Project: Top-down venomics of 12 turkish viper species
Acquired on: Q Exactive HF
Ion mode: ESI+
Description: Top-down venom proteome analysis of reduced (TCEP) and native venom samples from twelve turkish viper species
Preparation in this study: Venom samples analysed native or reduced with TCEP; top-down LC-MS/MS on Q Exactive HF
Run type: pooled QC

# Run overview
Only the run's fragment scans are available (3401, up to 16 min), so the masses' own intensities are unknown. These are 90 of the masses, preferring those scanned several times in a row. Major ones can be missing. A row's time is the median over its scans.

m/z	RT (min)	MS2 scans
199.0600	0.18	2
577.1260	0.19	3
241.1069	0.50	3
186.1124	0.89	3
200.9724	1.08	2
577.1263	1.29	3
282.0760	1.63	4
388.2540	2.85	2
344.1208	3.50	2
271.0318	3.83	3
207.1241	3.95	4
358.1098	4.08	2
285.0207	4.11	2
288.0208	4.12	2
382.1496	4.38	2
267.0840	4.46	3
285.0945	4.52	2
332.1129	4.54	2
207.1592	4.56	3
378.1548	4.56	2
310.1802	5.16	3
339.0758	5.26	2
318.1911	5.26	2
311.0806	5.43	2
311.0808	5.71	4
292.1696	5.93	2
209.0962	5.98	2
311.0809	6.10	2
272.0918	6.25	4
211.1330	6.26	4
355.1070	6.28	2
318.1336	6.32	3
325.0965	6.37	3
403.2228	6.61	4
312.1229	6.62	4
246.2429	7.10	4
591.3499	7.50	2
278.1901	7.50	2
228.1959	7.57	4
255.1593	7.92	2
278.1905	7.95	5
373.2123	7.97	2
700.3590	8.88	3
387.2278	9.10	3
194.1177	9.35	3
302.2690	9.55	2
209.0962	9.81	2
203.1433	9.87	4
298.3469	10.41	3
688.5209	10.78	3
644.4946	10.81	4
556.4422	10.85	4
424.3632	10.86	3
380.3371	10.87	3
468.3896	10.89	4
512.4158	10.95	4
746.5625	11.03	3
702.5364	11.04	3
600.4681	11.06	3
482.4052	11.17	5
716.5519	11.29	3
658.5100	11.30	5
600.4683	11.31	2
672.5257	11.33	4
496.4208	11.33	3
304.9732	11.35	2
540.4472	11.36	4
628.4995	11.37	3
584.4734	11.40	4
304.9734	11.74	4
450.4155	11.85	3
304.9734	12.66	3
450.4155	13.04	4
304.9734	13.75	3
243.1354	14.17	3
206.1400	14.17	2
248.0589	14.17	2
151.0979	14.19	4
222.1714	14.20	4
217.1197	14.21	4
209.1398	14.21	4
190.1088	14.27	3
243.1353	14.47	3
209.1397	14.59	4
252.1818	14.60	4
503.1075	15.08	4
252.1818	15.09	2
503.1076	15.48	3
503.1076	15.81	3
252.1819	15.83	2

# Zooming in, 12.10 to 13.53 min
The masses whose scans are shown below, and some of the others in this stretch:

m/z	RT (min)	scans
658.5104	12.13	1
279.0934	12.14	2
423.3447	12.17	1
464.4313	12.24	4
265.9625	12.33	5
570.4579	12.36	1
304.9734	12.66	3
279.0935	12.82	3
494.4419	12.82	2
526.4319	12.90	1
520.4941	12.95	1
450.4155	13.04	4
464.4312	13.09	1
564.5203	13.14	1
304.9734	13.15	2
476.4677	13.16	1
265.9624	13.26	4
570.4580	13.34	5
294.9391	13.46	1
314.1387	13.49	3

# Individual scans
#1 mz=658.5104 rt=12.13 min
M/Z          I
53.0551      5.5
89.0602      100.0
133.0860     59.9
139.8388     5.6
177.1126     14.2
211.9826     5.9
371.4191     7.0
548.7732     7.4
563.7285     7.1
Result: C33H72NO11+; most likely C33H68O11 as [M+NH4]+. No structure assigned. Confidence 0.76. Likely class: Organooxygen compounds.
Peaks:
  89.0602 = C4H9O2+
  133.0860 = C6H13O3+
  177.1126 = C8H17O4+
Candidates for C33H68O11 [M+NH4]+, with the chance of each:
  C13-Alcohol-10-ethoxylate, CCCCCCCCCCCCCOCCOCCOCCOCCOCCOCCOCCOCCOCCOCCO (11%)
  CCCCCCCCCCCC(C)OCCOCCOCCOCCOCCOCCOCCOCCOCCOCCO (11%)
  CC(C)CCCCCCCCCCOCCOCCOCCOCCOCCOCCOCCOCCOCCOCCO (5%)
  other (73%)

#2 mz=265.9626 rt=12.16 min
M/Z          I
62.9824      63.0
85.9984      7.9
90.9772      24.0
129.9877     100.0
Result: Reads as inorganic or metal-containing ion. Confidence 0.80.

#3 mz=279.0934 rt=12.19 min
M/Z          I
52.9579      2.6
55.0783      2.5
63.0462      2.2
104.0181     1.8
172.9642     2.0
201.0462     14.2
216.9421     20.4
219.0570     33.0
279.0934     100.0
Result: Ion formula probably C18H16OP+.

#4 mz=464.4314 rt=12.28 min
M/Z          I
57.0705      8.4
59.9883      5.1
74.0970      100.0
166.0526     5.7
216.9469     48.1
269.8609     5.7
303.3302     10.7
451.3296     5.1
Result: Small ions: 74.0970 C4H12N+, 57.0705 C4H9+. No formula scored well. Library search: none.

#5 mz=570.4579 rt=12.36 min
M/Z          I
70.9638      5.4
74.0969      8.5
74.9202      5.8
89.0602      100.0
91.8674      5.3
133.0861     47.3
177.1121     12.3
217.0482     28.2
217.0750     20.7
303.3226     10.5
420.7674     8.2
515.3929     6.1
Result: Ion formula probably C29H64NO9+. This scan alone may not settle the call. Confidence 0.82.
Peaks:
  89.0602 = C4H9O2+
  133.0861 = C6H13O3+
  177.1121 = C8H17O4+
Candidates for C29H60O9 [M+NH4]+, with the chance of each:
  CCCCCCCCCCCCCOCCOCCOCCOCCOCCOCCOCCOCCO (14%)
  other (86%)

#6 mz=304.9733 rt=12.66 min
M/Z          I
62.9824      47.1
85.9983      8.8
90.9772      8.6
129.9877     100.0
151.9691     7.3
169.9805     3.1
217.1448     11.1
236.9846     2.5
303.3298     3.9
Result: Reads as inorganic or metal-containing ion. Confidence 0.80.

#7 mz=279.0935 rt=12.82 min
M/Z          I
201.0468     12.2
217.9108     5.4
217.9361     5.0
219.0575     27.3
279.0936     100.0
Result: Triphenylphosphine oxide, O=P(c1ccccc1)(c1ccccc1)c1ccccc1; C18H15OP, [M+H]+. No standard was run.

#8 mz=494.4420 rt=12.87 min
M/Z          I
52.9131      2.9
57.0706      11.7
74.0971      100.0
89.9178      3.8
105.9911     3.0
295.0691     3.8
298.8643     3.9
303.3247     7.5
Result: Small ions: 74.0971 C4H12N+, 57.0706 C4H9+. No formula scored well. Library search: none.

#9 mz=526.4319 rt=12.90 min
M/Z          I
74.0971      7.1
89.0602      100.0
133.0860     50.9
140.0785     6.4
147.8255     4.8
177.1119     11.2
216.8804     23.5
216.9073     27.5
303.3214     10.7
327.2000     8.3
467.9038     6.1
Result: Ion formula probably C27H60NO8+. The call may need more than this one scan. Confidence 0.77.
Candidates for C27H56O8 [M+NH4]+, with the chance of each:
  CCCCCCCCCCCCCOCCOCCOCCOCCOCCOCCOCCO (13%)
  CC(C)CCCCCCCCCCOCCOCCOCCOCCOCCOCCOCCO (10%)
  other (77%)

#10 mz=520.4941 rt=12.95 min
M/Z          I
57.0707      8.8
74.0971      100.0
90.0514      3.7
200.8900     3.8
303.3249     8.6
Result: Small ions: 74.0971 C4H12N+, 57.0707 C4H9+. No formula scored well. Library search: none.

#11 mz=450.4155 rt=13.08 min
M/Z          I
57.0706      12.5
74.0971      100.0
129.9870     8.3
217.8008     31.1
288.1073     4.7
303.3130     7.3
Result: Small ions: 74.0971 C4H12N+, 57.0706 C4H9+. No formula scored well. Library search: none.

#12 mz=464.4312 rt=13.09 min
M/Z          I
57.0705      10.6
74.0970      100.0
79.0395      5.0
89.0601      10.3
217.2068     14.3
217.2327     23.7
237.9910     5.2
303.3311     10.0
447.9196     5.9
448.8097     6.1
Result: Small ions: 89.0601 C4H9O2+, 74.0970 C4H12N+, 57.0705 C4H9+. No formula scored well. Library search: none.

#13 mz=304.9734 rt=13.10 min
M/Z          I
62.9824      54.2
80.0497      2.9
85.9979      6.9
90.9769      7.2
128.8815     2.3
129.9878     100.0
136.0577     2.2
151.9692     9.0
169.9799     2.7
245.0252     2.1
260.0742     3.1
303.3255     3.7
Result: Reads as inorganic or metal-containing ion. Confidence 0.80.

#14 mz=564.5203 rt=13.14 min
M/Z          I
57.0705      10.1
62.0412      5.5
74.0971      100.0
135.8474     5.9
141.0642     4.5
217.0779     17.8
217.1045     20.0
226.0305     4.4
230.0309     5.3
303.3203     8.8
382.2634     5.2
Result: Small ions: 74.0971 C4H12N+, 57.0705 C4H9+. Formula candidates: C36H67N3Na+, score 0.13. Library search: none.

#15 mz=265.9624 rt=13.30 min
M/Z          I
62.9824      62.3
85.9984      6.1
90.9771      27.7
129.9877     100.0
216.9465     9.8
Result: Reads as inorganic or metal-containing ion. Confidence 0.80.

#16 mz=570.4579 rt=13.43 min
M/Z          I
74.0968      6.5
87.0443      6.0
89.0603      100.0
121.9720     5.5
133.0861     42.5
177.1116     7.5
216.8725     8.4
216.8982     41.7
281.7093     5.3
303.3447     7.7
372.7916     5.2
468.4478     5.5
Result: C29H64NO9+; most likely C29H60O9 as [M+NH4]+. No structure assigned. Confidence 0.89.
Peaks:
  87.0443 = C4H7O2+
  89.0603 = C4H9O2+
  133.0861 = C6H13O3+
  177.1116 = C8H17O4+
Candidates for C29H60O9 [M+NH4]+, with the chance of each:
  CCCCCCCCCCCC(C)OCCOCCOCCOCCOCCOCCOCCOCCO (26%)
  CCCCCCCCCCCCCOCCOCCOCCOCCOCCOCCOCCOCCO (14%)
  CCCCCCCCCCC(CC)OCCOCCOCCOCCOCCOCCOCCOCCO (in silico) (4%)
  CCCCCCC(CCCCCC)OCCOCCOCCOCCOCCOCCOCCOCCO (in silico) (3%)
  other (53%)

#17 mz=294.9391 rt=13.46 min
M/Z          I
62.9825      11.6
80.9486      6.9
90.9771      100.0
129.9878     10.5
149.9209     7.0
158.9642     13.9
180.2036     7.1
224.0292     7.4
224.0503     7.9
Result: Reads as salt cluster ion. Confidence 0.80.

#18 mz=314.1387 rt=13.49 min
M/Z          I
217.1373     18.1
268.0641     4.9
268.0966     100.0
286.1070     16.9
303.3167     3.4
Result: Likely Coumarin 314, CCOC(=O)c1cc2cc3c4c(c2oc1=O)CCCN4CCC3 (C18H19NO4, [M+H]+). Confidence 0.82.
Peaks:
  268.0966 = C16H14NO3+
  286.1070 = C16H16NO4+
Candidates for C18H19NO4 [M+H]+, with the chance of each:
  Coumarin 314, CCOC(=O)c1cc2cc3c4c(c2oc1=O)CCCN4CCC3 (82%)
  other (18%)

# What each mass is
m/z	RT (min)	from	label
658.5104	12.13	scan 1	probably C33H68O11 [M+NH4]+
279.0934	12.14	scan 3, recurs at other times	tentatively C18H16OP+ (perhaps background, or a peak's tail)
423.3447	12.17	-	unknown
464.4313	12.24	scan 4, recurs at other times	unknown (perhaps background, or a peak's tail)
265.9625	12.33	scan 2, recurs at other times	probably an inorganic or metal-containing ion (perhaps background, or a peak's tail)
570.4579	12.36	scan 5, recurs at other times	tentatively C29H64NO9+ (perhaps background, or a peak's tail)
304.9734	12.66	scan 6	probably an inorganic or metal-containing ion
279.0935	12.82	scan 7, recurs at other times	likely Triphenylphosphine oxide, C18H15OP [M+H]+, usually a lab contaminant (perhaps background, or a peak's tail)
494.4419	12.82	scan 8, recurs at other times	unknown (perhaps background, or a peak's tail)
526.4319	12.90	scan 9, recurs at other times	tentatively C27H60NO8+ (perhaps background, or a peak's tail)
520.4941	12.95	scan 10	unknown
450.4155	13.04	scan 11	unknown
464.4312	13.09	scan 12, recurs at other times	unknown (perhaps background, or a peak's tail)
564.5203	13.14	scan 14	unknown
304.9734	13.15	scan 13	probably an inorganic or metal-containing ion
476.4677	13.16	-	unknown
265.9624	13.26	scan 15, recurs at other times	probably an inorganic or metal-containing ion (perhaps background, or a peak's tail)
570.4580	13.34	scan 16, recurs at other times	probably C29H60O9 [M+NH4]+ (perhaps background, or a peak's tail)
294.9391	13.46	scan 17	probably a salt cluster ion
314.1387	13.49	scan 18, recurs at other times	likely Coumarin 314, C18H19NO4 [M+H]+, usually a lab contaminant (perhaps background, or a peak's tail)